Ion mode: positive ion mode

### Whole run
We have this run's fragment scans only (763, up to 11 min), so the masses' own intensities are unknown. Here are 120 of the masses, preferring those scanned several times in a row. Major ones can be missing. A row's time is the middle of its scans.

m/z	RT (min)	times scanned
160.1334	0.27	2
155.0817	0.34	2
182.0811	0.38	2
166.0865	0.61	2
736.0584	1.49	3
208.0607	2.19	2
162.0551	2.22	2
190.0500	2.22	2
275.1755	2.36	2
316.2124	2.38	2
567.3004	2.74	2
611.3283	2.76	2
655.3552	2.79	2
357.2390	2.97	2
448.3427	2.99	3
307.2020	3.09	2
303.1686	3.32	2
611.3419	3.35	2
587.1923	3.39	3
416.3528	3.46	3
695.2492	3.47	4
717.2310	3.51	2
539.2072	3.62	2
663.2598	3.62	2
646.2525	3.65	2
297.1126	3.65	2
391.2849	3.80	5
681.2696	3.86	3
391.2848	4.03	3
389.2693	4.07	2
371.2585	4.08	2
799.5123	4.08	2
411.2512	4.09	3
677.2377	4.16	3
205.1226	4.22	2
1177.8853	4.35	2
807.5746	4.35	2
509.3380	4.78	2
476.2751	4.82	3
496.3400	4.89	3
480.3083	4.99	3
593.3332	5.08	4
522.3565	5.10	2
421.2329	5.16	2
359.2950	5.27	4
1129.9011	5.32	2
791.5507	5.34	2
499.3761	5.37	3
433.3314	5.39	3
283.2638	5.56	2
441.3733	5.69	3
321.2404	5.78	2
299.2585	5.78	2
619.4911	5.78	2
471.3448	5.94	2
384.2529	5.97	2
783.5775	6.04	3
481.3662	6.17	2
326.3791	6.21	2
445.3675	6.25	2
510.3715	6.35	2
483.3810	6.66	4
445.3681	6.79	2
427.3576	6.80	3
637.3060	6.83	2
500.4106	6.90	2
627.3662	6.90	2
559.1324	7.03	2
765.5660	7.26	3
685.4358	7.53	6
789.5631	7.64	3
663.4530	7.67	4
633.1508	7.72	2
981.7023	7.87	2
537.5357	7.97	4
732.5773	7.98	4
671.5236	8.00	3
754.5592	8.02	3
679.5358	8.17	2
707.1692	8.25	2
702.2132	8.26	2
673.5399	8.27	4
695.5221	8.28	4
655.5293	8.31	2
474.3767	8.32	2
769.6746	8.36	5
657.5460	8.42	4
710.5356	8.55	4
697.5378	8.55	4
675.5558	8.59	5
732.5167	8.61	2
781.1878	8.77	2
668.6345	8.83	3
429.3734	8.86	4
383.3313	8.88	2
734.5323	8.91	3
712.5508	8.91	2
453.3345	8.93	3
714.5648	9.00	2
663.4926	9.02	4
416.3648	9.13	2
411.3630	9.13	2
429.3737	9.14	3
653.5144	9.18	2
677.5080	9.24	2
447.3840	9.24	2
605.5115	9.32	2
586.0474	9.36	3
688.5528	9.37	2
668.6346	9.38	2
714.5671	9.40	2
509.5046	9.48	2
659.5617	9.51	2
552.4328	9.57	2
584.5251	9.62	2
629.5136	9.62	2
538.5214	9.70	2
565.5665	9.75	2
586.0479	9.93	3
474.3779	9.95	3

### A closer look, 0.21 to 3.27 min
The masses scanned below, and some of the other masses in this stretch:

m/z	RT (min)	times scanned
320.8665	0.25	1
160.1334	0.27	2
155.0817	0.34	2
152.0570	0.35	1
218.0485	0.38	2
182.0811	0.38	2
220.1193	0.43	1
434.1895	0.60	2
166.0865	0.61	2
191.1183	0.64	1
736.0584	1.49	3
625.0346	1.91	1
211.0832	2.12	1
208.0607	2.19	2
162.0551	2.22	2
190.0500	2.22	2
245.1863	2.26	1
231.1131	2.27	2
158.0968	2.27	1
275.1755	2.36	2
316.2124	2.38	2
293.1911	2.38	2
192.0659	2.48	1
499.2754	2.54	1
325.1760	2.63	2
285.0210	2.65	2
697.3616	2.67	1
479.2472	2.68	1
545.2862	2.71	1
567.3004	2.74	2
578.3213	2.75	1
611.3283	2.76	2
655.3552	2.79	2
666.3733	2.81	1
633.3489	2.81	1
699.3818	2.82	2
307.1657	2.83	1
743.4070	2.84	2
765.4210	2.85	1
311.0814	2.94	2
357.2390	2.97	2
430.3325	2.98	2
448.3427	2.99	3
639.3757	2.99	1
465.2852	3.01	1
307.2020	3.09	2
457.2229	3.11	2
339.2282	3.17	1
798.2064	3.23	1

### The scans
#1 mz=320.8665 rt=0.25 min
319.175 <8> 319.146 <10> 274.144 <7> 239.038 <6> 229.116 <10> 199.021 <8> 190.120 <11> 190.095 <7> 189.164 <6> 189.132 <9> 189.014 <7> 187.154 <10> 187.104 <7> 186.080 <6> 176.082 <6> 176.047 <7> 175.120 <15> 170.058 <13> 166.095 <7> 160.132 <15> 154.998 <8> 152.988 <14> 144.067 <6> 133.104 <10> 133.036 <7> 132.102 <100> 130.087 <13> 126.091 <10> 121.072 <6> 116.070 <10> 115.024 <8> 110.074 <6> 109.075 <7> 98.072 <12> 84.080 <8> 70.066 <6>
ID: Small ions: 98.072 C4H8N3+. Formula: undetermined. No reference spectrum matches.

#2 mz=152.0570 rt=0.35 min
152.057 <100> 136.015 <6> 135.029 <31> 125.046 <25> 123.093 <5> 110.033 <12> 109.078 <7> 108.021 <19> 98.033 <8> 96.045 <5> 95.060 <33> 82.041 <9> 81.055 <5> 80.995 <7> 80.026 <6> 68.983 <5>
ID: Ion formula C5H6N5O+; adduct and structure open.

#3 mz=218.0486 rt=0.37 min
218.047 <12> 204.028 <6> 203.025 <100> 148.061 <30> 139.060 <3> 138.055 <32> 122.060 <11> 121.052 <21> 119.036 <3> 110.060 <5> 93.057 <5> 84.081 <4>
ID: Likely formula C8H11NO4S ([M+H]+, ion C8H12NO4S+). Confidence 0.97.
Structure candidates for C8H11NO4S [M+H]+, most likely first:
4-amino-5-methoxy-2-methylbenzenesulfonic acid, COc1cc(S(=O)(=O)O)c(C)cc1N 28%
4-methoxy-3-(methylamino)benzenesulfonic acid, CNc1cc(S(=O)(=O)O)ccc1OC 8%
something else 64%
Peak formulas, by exact mass:
m/z 110.060 C6H8NO+
m/z 121.052 C7H7NO+•
m/z 122.060 C7H8NO+ (CH4O3S lost)
m/z 138.055 C7H8NO2+ (CH4O2S lost)
m/z 148.061 C5H10NO4+ (C3H2S lost)
m/z 203.025 C7H9NO4S+•
m/z 218.047 C8H12NO4S+ precursor

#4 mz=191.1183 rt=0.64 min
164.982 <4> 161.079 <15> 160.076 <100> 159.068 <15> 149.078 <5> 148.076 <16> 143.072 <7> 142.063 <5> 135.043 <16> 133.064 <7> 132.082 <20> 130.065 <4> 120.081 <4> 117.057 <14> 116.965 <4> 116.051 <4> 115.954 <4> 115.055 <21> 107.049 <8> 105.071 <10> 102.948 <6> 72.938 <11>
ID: Likely formula C11H14N2O ([M+H]+, ion C11H15N2O+). Confidence 0.97. Class: Indoles and derivatives.
Structure candidates for C11H14N2O [M+H]+, most likely first:
N-Methylserotonin, CNCCc1c[nH]c2ccc(O)cc12 41%
Norpsilocin, CNCCc1c[nH]c2cccc(O)c12 8%
something else 51%
Peak formulas, by exact mass:
m/z 105.071 C8H9+ (C3H6N2O lost)
m/z 107.049 C7H7O+ (C4H8N2 lost)
m/z 115.055 C9H7+ (C2H8N2O lost)
m/z 117.057 C8H7N+•
m/z 132.082 C9H10N+ (C2H5NO lost)
m/z 148.076 C9H10NO+ (C2H5N lost)
m/z 159.068 C10H9NO+•
m/z 160.076 C10H10NO+ (CH5N lost)

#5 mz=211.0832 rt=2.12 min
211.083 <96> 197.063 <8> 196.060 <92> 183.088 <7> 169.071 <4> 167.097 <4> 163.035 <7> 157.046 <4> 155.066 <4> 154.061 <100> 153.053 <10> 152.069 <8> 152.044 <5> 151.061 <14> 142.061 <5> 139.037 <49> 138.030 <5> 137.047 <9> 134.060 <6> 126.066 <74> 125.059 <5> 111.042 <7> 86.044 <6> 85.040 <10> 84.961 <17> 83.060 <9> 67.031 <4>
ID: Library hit: 1,3,7-trimethyluric acid; C8H10N4O3; [M+H]+; Cn1c(O)nc2c1c(=O)n(C)c(=O)n2C. (Organoheterocyclic compounds / Imidazopyrimidines).
Peak formulas, by exact mass:
m/z 83.060 C4H7N2+
m/z 85.040 C3H5N2O+
m/z 126.066 C5H8N3O+ (C3H3NO2 lost)
m/z 138.030 C5H4N3O2+ (C3H7NO lost)
m/z 139.037 C5H5N3O2+•
m/z 151.061 C6H7N4O+ (C2H4O2 lost)
m/z 153.053 C6H7N3O2+•
m/z 154.061 C6H8N3O2+ (C2H3NO lost)
m/z 183.088 C7H11N4O2+ (CO lost)
m/z 196.060 C7H8N4O3+•
m/z 211.083 C8H11N4O3+ precursor

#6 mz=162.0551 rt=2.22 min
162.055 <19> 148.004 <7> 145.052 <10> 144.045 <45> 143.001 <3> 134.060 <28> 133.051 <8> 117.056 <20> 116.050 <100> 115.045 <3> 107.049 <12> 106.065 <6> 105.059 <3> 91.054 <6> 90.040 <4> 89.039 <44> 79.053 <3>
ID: Ion formula C9H8NO2+; adduct and structure open. Confidence 1.00. Class: Quinolines and derivatives. May be an in-source fragment.
Peak formulas, by exact mass:
m/z 89.039 C7H5+ (C2H3NO2 lost)
m/z 91.054 C7H7+ (C2HNO2 lost)
m/z 106.065 C7H8N+ (C2O2 lost)
m/z 107.049 C7H7O+ (C2HNO lost)
m/z 116.050 C8H6N+ (CH2O2 lost)
m/z 134.060 C8H8NO+ (CO lost)
m/z 144.045 C9H6NO+ (H2O lost)
m/z 145.052 C9H7NO+•
m/z 162.055 C9H8NO2+ precursor

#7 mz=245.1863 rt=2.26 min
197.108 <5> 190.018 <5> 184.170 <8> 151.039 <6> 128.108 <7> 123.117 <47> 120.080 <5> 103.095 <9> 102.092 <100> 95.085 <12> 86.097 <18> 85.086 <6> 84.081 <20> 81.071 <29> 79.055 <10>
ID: Likely formula C12H24N2O3 ([M+H]+, ion C12H25N2O3+). Confidence 0.96.
Peak formulas, by exact mass:
m/z 79.055 C6H7+
m/z 81.071 C6H9+
m/z 84.081 C5H10N+
m/z 86.097 C5H12N+
m/z 102.092 C5H12NO+
m/z 123.117 C9H15+
m/z 128.108 C7H14NO+
m/z 184.170 C11H22NO+ (CH3NO2 lost)

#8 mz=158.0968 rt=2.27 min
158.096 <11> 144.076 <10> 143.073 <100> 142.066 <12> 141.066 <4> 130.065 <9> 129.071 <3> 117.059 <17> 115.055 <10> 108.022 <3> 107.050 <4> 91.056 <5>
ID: Ion formula C11H12N+; adduct and structure open. May be an in-source fragment. Confidence 1.00.
Peak formulas, by exact mass:
m/z 115.055 C9H7+ (C2H5N lost)
m/z 130.065 C9H8N+ (C2H4 lost)
m/z 142.066 C10H8N+ (CH4 lost)
m/z 143.073 C10H9N+•
m/z 158.096 C11H12N+ precursor

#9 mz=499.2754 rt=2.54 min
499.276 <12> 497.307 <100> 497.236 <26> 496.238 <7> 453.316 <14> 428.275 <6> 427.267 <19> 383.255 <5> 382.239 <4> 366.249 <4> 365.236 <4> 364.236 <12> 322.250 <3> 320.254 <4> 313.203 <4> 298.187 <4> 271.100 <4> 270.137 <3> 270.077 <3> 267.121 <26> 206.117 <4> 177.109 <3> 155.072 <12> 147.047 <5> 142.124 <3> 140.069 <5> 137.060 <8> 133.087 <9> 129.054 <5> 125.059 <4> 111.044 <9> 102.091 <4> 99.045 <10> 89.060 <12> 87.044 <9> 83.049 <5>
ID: Small ions: 137.060 C8H9O2+, 111.044 C6H7O2+, 89.060 C4H9O2+, 87.044 C4H7O2+, 83.049 C5H7O+. Formula: undetermined. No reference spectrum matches.

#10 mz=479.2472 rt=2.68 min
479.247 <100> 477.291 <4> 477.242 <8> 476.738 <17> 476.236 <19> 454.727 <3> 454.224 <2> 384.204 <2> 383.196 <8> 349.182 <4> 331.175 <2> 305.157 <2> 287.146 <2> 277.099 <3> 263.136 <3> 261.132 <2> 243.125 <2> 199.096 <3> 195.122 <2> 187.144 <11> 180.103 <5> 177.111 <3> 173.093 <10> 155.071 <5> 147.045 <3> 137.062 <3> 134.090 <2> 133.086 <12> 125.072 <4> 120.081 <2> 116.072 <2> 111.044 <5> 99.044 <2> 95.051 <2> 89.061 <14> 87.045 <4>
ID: Small ions: 173.093 C7H13N2O3+, 155.071 C8H11O3+, 133.086 C6H13O3+, 125.072 C6H9N2O+, 120.081 C8H10N+, 111.044 C6H7O2+, 99.044 C5H7O2+, 87.045 C4H7O2+. Often a marker: 133.086 (polyethylene glycol unit); isomers are possible. Formula: undetermined. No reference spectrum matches.

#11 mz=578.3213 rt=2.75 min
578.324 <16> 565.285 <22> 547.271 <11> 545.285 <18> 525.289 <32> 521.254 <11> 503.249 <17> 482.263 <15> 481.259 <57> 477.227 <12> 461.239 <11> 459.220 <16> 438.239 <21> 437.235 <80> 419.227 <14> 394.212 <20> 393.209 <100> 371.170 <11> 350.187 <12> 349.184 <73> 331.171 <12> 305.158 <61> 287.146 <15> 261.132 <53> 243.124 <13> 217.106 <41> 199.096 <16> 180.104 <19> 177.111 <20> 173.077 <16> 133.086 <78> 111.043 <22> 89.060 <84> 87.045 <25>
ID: Small ions: 133.086 C6H13O3+, 89.060 C4H9O2+, 87.045 C4H7O2+. Often a marker: 133.086 (polyethylene glycol unit), 89.060 (polyethylene glycol unit); isomers are possible. Formula: undetermined. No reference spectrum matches.

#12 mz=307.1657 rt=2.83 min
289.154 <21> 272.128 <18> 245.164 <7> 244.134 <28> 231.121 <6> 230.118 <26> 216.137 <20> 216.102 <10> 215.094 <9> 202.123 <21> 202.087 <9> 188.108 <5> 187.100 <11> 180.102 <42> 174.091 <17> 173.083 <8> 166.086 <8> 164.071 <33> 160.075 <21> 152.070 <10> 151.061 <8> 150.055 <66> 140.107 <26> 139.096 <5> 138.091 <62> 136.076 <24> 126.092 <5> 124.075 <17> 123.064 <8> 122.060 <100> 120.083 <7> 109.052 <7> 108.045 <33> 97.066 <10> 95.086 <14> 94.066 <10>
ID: Ion formula C16H23N2O4+; adduct and structure open. Confidence 0.96.
Peak formulas, by exact mass:
m/z 95.086 C7H11+
m/z 97.066 C6H9O+
m/z 108.045 C6H6NO+
m/z 122.060 C7H8NO+
m/z 124.075 C7H10NO+
m/z 126.092 C7H12NO+
m/z 136.076 C8H10NO+
m/z 138.091 C8H12NO+
m/z 140.107 C8H14NO+
m/z 150.055 C8H8NO2+
m/z 152.070 C8H10NO2+
m/z 160.075 C10H10NO+
m/z 164.071 C9H10NO2+
m/z 166.086 C9H12NO2+
m/z 174.091 C11H12NO+
m/z 180.102 C10H14NO2+
m/z 187.100 C12H13NO+•
m/z 188.108 C12H14NO+
m/z 202.087 C12H12NO2+
m/z 202.123 C13H16NO+
m/z 216.102 C13H14NO2+ (C3H9NO2 lost)
m/z 230.118 C14H16NO2+ (C2H7NO2 lost)
m/z 244.134 C15H18NO2+ (CH5NO2 lost)
m/z 289.154 C16H21N2O3+ (H2O lost)

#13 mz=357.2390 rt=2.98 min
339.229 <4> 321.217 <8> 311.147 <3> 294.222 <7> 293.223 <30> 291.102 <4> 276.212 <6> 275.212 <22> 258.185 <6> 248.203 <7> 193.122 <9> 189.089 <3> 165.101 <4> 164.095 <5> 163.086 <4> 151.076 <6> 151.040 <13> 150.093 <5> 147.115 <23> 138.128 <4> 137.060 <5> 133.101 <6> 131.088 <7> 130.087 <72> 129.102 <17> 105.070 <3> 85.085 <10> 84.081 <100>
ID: Likely formula C18H32N2O5 ([M+H]+, ion C18H33N2O5+). Confidence 0.96. Class: Carboxylic acids and derivatives.
Peak formulas, by exact mass:
m/z 84.081 C5H10N+
m/z 129.102 C6H13N2O+
m/z 130.087 C6H12NO2+
m/z 133.101 C10H13+
m/z 137.060 C8H9O2+
m/z 138.128 C9H16N+
m/z 150.093 C9H12NO+
m/z 151.040 C8H7O3+
m/z 151.076 C9H11O2+
m/z 258.185 C17H24NO+
m/z 275.212 C17H27N2O+
m/z 293.223 C17H29N2O2+ (CH2O2 + H2O lost)
m/z 321.217 C18H29N2O3+ (2 H2O lost)
m/z 339.229 C18H31N2O4+ (H2O lost)

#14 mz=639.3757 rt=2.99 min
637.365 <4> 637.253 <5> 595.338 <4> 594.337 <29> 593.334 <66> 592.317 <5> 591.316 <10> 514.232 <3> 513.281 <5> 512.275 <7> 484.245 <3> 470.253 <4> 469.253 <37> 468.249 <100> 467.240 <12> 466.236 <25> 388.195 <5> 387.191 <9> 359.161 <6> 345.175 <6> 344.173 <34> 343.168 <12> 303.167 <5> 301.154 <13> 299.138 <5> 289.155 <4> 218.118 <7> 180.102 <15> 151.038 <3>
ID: Likely formula C35H50N4O7 ([M+H]+, ion C35H51N4O7+). Confidence 0.91. Class: Tetrapyrroles and derivatives.
Peak formulas, by exact mass:
m/z 180.102 C10H14NO2+
m/z 218.118 C13H16NO2+
m/z 301.154 C17H21N2O3+
m/z 303.167 C12H23N4O5+
m/z 343.168 C22H21N3O+•
m/z 344.173 C19H24N2O4+•
m/z 359.161 C19H23N2O5+
m/z 387.191 C21H27N2O5+
m/z 468.249 C26H34N3O5+
m/z 512.275 C28H38N3O6+
m/z 593.334 C33H45N4O6+ (C2H6O lost)

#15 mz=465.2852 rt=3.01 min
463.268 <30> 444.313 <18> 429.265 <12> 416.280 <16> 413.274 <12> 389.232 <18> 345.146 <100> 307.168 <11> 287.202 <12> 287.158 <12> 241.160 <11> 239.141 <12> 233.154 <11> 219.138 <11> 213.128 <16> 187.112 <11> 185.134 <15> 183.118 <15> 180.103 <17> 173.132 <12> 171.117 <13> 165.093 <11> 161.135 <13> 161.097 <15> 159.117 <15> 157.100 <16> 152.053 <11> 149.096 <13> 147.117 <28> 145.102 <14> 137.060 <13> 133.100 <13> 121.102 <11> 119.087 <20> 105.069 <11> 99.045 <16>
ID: Tentative composition C26H41O7+.

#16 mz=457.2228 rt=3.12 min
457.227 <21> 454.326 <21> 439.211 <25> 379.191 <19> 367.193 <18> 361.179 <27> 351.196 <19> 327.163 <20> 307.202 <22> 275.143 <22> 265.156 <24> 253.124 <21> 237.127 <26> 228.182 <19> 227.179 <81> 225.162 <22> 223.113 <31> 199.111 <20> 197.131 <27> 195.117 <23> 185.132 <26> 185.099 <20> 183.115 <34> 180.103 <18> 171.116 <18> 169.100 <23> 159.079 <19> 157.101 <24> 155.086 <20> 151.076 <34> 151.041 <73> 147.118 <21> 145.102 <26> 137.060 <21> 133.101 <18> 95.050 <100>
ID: Ion formula C26H33O7+; adduct and structure open.

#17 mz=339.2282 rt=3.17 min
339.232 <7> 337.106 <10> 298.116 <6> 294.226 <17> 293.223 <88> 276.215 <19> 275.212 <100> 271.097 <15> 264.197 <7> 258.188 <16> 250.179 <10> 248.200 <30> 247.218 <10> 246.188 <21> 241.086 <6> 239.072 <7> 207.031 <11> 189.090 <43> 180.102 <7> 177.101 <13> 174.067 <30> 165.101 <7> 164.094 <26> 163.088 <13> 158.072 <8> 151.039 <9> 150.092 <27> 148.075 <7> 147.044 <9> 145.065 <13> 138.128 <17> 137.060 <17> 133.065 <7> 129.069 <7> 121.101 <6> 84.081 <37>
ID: Neutral losses: CH2O2 to 293.223, CH2O2 + H2O to 275.212. Small ions: 164.094 C7H10N5+, 158.072 C9H8N3+, 150.092 C9H12NO+, 138.128 C9H16N+, 137.060 C8H9O2+, 84.081 C5H10N+. Often a marker: 84.081 (lysine or pipecolate immonium); isomers are possible. Formula: undetermined. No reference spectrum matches.

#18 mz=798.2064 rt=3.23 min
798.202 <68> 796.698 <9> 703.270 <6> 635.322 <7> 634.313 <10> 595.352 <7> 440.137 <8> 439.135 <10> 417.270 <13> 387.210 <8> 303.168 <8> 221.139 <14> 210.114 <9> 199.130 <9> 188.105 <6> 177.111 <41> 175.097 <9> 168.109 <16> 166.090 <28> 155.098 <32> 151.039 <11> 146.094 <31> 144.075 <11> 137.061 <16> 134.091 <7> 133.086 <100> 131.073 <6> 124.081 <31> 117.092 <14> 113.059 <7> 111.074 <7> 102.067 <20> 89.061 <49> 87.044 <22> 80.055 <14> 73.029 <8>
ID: Small ions: 117.092 C6H13O2+, 87.044 C4H7O2+. Formula: undetermined. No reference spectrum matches.

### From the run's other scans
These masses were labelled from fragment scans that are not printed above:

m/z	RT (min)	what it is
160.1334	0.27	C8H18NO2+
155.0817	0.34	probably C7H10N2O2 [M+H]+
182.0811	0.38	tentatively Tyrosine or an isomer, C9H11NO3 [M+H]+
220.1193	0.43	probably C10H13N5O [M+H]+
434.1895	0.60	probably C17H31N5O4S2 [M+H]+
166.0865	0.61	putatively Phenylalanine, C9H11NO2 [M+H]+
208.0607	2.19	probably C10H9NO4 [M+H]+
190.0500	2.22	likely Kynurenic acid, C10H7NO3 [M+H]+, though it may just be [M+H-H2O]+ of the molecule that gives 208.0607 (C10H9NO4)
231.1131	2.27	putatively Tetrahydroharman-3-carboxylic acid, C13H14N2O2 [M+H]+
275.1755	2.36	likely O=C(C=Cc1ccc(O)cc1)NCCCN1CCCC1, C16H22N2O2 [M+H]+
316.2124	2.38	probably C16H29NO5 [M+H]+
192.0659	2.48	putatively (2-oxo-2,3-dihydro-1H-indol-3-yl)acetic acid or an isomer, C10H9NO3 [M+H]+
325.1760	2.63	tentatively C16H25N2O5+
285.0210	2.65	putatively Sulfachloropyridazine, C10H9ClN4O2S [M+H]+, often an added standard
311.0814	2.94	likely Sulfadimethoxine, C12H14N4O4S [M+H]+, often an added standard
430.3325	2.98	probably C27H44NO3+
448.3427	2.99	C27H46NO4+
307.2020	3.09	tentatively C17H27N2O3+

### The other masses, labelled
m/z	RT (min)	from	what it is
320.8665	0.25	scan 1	unknown
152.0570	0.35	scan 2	probably C5H6N5O+
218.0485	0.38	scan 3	probably C8H11NO4S [M+H]+
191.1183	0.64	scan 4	probably C11H14N2O [M+H]+
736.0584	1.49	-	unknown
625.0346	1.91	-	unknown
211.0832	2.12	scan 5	putatively 1,3,7-trimethyluric acid, C8H10N4O3 [M+H]+
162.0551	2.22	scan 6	C9H8NO2+
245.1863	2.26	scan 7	probably C12H24N2O3 [M+H]+
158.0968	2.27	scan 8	C11H12N+
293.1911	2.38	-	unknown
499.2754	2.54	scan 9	unknown
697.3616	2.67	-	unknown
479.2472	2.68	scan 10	unknown
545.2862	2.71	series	likely an ethoxylated polymer, one of a series 44.026 Da apart in neutral mass
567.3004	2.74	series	likely an ethoxylated polymer, one of a series 44.026 Da apart in neutral mass
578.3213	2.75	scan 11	unknown
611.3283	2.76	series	likely an ethoxylated polymer, one of a series 44.026 Da apart in neutral mass
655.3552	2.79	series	likely an ethoxylated polymer, one of a series 44.026 Da apart in neutral mass
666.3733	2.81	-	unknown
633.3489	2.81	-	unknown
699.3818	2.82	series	likely an ethoxylated polymer, one of a series 44.026 Da apart in neutral mass
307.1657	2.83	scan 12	C16H23N2O4+
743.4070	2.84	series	likely an ethoxylated polymer, one of a series 44.026 Da apart in neutral mass
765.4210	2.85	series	likely an ethoxylated polymer, one of a series 44.026 Da apart in neutral mass
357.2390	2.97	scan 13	probably C18H32N2O5 [M+H]+
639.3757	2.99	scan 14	probably C35H50N4O7 [M+H]+
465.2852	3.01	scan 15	tentatively C26H41O7+
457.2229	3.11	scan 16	probably C26H33O7+
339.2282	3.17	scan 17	unknown
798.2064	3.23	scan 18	unknown